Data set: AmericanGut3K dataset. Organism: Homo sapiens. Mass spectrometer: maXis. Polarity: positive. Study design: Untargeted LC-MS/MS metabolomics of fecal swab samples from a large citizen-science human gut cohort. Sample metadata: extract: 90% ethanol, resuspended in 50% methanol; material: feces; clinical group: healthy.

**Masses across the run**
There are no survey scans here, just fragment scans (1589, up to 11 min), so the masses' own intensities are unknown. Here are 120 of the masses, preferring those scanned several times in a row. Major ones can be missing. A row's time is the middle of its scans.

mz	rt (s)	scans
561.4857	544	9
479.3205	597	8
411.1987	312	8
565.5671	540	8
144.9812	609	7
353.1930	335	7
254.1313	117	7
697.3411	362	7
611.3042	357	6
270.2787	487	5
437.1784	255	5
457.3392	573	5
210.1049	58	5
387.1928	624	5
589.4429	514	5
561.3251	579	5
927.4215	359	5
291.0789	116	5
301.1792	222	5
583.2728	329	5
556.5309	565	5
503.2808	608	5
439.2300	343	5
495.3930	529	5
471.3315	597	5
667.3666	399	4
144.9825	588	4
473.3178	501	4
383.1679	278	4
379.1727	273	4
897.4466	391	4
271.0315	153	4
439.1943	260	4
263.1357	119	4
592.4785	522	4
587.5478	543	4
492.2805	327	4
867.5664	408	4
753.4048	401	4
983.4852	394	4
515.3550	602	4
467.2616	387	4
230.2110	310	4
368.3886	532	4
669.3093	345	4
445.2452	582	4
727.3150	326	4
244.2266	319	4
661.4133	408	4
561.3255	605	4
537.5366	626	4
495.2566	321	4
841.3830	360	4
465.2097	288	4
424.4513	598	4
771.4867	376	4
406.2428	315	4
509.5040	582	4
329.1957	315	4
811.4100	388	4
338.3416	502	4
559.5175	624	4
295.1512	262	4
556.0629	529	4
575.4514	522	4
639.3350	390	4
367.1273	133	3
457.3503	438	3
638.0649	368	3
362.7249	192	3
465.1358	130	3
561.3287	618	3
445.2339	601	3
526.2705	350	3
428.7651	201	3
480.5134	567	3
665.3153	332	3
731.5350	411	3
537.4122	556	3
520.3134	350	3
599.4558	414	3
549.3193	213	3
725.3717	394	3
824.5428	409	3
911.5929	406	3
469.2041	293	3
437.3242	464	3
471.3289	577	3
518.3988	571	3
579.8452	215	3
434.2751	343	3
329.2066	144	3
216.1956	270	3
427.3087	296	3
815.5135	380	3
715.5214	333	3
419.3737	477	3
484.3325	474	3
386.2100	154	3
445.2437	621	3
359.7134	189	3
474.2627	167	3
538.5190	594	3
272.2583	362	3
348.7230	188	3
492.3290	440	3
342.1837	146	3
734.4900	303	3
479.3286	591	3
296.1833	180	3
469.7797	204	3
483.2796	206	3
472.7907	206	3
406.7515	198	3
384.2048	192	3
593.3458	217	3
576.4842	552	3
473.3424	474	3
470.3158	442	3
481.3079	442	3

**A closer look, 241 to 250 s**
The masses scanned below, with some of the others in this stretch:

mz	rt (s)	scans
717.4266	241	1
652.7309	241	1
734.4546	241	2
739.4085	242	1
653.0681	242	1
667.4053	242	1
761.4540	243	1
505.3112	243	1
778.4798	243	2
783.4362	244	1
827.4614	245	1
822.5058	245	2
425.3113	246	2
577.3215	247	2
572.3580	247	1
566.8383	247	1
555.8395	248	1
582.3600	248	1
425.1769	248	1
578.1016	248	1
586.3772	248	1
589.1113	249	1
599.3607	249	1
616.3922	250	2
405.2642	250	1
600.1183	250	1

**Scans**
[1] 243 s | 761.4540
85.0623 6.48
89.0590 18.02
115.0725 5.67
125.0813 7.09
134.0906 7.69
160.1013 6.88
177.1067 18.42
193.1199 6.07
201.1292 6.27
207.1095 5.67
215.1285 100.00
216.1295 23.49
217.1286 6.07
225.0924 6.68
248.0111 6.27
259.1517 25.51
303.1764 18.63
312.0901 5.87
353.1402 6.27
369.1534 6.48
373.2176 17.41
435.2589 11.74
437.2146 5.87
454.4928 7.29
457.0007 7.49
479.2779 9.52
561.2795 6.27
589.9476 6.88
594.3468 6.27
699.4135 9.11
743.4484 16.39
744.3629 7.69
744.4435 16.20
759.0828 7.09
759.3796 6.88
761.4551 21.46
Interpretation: C35H69O17+; most likely C35H68O17 as [M+H]+. No structure assigned. This scan alone may not settle the call. Estimated probability 0.87.
Peaks: 761.4551 C35H69O17+ (precursor) | 699.4135 C33H63O15+ (C2H6O2 lost) | 435.2589 C21H39O9+ | 373.2176 C26H29O2+ | 369.1534 C18H25O8+ | 215.1285 C11H19O4+ | 89.0590 C4H9O2+
Possible structures for C35H68O17 [M+H]+ (probability): O=C(O)CCCCCCCC(=O)OCCOCCOCCOCCOCCOCCOCCOCCOCCOCCOCCOCCOCCO (in silico) 0.15 | other 0.85

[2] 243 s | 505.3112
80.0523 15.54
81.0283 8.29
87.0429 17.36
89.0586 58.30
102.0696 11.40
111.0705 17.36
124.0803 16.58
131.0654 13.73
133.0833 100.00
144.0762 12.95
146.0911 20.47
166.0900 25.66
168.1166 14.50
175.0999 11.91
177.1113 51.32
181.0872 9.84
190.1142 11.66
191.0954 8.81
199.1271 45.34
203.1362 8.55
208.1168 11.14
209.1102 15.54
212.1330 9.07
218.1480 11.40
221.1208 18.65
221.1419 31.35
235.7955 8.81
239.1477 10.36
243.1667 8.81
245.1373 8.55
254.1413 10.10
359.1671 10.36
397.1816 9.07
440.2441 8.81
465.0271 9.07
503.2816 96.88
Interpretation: Small ions: 146.0911 C5H12N3O2+, 89.0586 C4H9O2+, 87.0429 C4H7O2+. Possible markers: 89.0586 (polyethylene glycol unit).

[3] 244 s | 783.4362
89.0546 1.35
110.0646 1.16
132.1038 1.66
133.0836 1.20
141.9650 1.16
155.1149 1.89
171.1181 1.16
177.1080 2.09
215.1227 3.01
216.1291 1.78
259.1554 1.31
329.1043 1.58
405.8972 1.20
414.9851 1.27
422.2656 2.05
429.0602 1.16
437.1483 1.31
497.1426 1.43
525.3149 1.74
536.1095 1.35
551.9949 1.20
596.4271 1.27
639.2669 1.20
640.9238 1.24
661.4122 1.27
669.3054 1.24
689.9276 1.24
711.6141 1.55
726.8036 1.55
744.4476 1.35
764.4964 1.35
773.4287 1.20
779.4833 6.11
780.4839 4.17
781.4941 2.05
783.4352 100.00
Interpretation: Appears at about the same time as scan 1, and together they fit one molecule, C35H68O17, as [M+H]+ there and [M+Na]+ here. That would make the ion C35H68NaO17+.

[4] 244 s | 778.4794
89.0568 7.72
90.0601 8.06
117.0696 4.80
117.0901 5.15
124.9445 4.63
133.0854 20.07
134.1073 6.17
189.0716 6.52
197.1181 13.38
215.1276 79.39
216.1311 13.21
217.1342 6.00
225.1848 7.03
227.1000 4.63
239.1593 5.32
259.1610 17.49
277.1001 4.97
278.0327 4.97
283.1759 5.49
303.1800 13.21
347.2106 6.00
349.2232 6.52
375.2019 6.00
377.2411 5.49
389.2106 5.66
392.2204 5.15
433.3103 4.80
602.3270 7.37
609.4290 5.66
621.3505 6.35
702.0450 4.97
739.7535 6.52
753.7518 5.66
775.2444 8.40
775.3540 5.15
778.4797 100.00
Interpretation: C35H72NO17+; most likely C35H68O17 as [M+NH4]+. No structure assigned. This scan alone may not settle the call. Estimated probability 0.90.
Peaks: 778.4797 C35H72NO17+ (precursor) | 392.2204 C25H30NO3+ | 389.2106 C26H29O3+ | 375.2019 C18H31O8+ | 349.2232 C17H33O7+ | 303.1800 C15H27O6+ | 283.1759 C12H27O7+ | 277.1001 C22H13+ | 225.1848 C14H25O2+ | 215.1276 C11H19O4+ | 197.1181 C11H17O3+ | 133.0854 C6H13O3+ | 117.0901 C6H13O2+ | 117.0696 C9H9+
Possible structures for C35H68O17 [M+NH4]+ (probability): O=C(O)CCCCCCCC(=O)OCCOCCOCCOCCOCCOCCOCCOCCOCCOCCOCCOCCOCCO (in silico) 0.16 | other 0.84

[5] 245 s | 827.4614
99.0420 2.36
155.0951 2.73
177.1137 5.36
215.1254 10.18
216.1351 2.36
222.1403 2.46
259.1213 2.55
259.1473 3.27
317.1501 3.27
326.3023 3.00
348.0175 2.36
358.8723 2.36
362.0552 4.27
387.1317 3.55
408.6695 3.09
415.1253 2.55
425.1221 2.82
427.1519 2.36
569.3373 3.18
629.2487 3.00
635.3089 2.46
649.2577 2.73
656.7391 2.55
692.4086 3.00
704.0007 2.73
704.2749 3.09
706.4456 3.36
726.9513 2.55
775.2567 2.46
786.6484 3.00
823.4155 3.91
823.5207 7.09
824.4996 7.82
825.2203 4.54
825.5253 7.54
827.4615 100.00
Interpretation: Tentative composition C37H72NaO18+. This ion alone may not settle the call.

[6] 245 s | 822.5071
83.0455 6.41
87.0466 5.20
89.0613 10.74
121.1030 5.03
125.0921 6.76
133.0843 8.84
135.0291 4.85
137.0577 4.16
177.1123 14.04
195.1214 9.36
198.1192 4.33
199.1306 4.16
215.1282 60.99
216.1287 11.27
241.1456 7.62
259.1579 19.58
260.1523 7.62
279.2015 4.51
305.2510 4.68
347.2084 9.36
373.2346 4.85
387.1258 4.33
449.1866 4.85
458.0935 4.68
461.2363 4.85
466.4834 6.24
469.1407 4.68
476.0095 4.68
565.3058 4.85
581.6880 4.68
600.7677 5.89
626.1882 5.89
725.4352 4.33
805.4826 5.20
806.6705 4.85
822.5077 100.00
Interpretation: C37H76NO18+; most likely C37H72O18 as [M+NH4]+. No structure assigned. This scan alone may not settle the call. Estimated probability 0.84.
Peaks: 822.5077 C37H76NO18+ (precursor) | 805.4826 C37H73O18+ (NH3 lost) | 565.3058 C23H49O15+ | 469.1407 C14H29O17+ | 387.1258 C17H23O10+ | 373.2346 C23H33O4+ | 347.2084 C20H29NO4+• | 241.1456 C16H19NO+• | 215.1282 C11H19O4+ | 195.1214 C8H19O5+ | 135.0291 C4H7O5+
Possible structures for C37H72O18 [M+NH4]+ (probability): O=C(O)CCCCCCCC(=O)OCCOCCOCCOCCOCCOCCOCCOCCOCCOCCOCCOCCOCCOCCO (in silico) 0.16 | other 0.84

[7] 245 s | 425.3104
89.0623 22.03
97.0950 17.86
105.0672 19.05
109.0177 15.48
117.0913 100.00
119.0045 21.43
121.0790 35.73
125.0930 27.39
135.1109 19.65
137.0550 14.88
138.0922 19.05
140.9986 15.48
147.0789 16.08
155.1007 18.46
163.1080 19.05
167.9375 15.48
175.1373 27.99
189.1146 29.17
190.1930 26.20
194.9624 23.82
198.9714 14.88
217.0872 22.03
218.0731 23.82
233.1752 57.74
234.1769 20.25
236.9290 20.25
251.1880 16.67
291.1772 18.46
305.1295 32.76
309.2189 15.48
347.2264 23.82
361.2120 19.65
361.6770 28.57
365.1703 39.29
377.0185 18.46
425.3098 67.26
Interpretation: Tentatively PPG (7), CC(O)COC(C)COC(C)COC(C)COC(C)COC(C)COC(C)CO (C21H44O8, [M+H]+).

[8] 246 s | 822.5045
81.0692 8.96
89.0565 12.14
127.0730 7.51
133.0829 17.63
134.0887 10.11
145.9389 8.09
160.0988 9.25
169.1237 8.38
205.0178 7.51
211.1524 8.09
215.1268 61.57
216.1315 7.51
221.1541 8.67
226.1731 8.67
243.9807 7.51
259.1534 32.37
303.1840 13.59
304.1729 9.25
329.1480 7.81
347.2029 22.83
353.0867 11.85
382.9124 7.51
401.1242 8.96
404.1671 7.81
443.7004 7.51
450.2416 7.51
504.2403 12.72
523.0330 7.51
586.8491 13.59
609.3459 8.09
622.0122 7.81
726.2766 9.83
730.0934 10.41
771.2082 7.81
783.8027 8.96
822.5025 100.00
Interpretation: Tentative composition C37H76NO18+. This scan alone may not settle the call.

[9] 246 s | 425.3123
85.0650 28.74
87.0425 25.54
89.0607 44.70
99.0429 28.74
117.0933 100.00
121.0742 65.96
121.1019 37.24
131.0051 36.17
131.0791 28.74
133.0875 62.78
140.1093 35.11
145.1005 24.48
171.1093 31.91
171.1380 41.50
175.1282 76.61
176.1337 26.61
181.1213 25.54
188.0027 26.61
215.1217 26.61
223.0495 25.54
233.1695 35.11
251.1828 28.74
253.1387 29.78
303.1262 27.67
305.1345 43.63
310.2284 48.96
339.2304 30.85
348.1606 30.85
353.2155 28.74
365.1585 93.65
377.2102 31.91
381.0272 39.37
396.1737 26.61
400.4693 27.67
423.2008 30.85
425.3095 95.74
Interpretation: Tentative composition C21H45O8+. This scan alone may not settle the call.

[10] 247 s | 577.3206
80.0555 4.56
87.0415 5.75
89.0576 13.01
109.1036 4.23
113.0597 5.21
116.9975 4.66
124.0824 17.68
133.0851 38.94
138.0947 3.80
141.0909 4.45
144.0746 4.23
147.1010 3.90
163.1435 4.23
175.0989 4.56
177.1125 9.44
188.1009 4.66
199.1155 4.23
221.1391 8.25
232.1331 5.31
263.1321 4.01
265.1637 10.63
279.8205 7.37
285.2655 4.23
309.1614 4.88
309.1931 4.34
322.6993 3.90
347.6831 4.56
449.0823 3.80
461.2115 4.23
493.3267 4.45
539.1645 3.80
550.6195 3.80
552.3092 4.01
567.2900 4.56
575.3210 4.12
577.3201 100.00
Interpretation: Tentative composition C28H49O12+. This scan alone may not settle the call.

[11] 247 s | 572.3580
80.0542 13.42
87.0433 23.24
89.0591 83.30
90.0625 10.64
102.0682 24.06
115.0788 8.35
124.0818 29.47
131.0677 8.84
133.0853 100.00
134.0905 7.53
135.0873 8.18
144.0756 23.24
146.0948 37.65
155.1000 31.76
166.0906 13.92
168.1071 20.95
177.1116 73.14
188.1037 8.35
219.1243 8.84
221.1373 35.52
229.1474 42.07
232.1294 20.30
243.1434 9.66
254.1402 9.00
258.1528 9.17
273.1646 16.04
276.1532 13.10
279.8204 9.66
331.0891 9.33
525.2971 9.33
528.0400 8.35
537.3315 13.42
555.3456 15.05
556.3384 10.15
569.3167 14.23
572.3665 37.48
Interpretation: Small ions: 144.0756 C5H10N3O2+, 89.0591 C4H9O2+, 87.0433 C4H7O2+. Possible markers: 89.0591 (polyethylene glycol unit).

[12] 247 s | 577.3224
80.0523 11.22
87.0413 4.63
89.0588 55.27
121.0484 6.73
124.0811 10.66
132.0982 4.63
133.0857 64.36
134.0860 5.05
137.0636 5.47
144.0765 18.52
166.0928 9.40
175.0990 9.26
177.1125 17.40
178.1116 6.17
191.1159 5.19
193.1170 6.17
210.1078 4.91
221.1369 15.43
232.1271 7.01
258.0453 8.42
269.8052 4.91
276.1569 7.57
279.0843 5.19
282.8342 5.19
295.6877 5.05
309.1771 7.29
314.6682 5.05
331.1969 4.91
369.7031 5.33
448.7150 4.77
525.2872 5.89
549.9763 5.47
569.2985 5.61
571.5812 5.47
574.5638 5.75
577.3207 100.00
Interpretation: Tentative composition C28H49O12+. Estimated probability 0.60.
Peaks: 577.3207 C28H49O12+ (precursor) | 525.2872 C24H45O12+ (C4H4 lost) | 279.0843 C14H15O6+ | 221.1369 C10H21O5+ | 133.0857 C6H13O3+ | 121.0484 C4H9O4+ | 89.0588 C4H9O2+

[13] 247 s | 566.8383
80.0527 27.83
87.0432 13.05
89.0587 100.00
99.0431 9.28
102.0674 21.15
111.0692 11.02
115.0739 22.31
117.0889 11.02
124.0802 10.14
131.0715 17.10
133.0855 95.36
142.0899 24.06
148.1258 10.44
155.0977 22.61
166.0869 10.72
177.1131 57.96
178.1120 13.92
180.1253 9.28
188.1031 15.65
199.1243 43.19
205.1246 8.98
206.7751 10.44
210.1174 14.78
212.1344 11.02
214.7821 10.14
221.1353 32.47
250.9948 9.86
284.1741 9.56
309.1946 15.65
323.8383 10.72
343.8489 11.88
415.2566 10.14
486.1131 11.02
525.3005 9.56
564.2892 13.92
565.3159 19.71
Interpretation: Small ions: 166.0869 C9H12NO2+, 89.0587 C4H9O2+, 87.0432 C4H7O2+. Possible markers: 89.0587 (polyethylene glycol unit).

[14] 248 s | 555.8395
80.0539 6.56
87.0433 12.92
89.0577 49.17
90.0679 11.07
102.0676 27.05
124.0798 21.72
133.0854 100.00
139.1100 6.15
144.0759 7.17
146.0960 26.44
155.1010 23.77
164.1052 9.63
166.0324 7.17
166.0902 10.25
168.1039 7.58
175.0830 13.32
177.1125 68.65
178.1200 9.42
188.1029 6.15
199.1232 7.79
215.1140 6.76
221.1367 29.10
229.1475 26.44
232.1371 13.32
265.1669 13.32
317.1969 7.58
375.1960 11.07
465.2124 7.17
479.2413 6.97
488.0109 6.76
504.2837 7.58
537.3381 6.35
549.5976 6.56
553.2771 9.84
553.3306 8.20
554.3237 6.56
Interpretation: Small ions: 146.0960 C10H12N+, 144.0759 C5H10N3O2+, 87.0433 C4H7O2+.

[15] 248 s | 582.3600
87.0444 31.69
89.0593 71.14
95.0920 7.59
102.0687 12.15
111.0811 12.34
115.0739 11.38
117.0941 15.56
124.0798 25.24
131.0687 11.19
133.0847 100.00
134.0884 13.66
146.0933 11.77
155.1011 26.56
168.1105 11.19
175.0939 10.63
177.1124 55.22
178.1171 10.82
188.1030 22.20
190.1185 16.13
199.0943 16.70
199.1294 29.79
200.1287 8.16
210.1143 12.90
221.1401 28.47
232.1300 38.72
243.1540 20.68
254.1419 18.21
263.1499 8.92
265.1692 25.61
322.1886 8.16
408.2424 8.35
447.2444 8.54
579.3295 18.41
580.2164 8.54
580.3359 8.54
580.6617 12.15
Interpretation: Small ions: 111.0811 C7H11O+, 89.0593 C4H9O2+, 87.0444 C4H7O2+. Possible markers: 89.0593 (polyethylene glycol unit).

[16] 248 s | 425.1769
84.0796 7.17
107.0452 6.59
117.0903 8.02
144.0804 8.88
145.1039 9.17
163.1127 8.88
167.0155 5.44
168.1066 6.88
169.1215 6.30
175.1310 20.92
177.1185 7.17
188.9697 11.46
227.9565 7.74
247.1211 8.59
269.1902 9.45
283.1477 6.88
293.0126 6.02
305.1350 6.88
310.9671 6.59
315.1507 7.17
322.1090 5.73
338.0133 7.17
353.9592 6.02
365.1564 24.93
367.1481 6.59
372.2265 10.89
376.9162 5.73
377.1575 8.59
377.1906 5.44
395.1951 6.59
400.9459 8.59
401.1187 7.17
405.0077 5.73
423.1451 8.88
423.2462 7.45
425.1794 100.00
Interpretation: Losses from the precursor: C2H4O2 to 365.1564. Small ions: 144.0804 C10H10N+, 84.0796 C5H10N+. Possible markers: 84.0796 (lysine or pipecolate immonium).

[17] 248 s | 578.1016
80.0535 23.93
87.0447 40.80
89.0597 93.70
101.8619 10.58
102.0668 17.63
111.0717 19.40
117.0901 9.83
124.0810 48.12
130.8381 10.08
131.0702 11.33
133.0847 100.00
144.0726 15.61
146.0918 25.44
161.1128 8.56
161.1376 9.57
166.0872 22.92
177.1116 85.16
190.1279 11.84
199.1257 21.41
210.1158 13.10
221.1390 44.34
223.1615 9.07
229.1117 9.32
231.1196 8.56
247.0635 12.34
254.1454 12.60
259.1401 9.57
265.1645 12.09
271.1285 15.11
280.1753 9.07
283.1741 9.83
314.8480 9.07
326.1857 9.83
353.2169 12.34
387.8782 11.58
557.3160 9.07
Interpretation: Small ions: 146.0918 C5H12N3O2+, 89.0597 C4H9O2+, 87.0447 C4H7O2+. Possible markers: 89.0597 (polyethylene glycol unit).

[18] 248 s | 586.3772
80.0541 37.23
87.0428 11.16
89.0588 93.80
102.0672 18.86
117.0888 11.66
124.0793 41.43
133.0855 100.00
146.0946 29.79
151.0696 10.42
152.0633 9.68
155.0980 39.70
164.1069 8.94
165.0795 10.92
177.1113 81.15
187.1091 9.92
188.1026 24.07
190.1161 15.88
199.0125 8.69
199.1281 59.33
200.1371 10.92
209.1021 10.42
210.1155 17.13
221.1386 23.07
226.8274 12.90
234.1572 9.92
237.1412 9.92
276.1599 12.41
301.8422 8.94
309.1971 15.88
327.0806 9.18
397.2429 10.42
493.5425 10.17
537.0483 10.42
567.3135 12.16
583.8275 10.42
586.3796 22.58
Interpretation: Tentative composition C27H56NO12+. This scan alone may not settle the call.

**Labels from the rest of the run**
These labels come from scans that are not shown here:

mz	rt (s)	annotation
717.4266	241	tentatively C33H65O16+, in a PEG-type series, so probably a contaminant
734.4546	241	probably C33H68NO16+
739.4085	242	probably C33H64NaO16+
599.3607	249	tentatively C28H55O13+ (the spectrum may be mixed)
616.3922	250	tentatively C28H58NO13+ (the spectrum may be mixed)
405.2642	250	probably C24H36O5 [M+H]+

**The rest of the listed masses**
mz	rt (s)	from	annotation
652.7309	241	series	likely a PEG-type polymer or detergent, in a series with steps of C2H4O
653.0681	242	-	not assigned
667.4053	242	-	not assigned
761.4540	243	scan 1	probably C35H68O17 [M+H]+, in a PEG-type series, so probably a contaminant
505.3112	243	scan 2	not assigned
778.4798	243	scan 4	probably C35H68O17 [M+NH4]+
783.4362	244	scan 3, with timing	probably [M+Na]+ of the molecule that gives 761.4540 (C35H68O17), in a PEG-type series, so probably a contaminant
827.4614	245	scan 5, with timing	probably [M+Na]+ of the molecule that gives 822.5058 (C37H72O18)
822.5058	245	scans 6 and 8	probably C37H72O18 [M+NH4]+
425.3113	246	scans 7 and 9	tentatively PPG (7), C21H44O8 [M+H]+, usually a lab contaminant
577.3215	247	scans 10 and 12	tentatively C28H49O12+
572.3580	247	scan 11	not assigned
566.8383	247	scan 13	not assigned
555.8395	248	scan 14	not assigned
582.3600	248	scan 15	not assigned
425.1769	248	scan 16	not assigned
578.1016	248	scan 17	not assigned
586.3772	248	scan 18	tentatively C27H56NO12+
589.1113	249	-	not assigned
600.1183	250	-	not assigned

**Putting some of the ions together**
- At 243 s, 2 masses probably come from one molecule, C35H68O17, in a PEG-type series, so probably a contaminant: 761.4540 [M+H]+ and 783.4362 [M+Na]+.
- At 245 s, 2 masses probably come from one molecule, C37H72O18: 822.5058 [M+NH4]+ and 827.4614 [M+Na]+.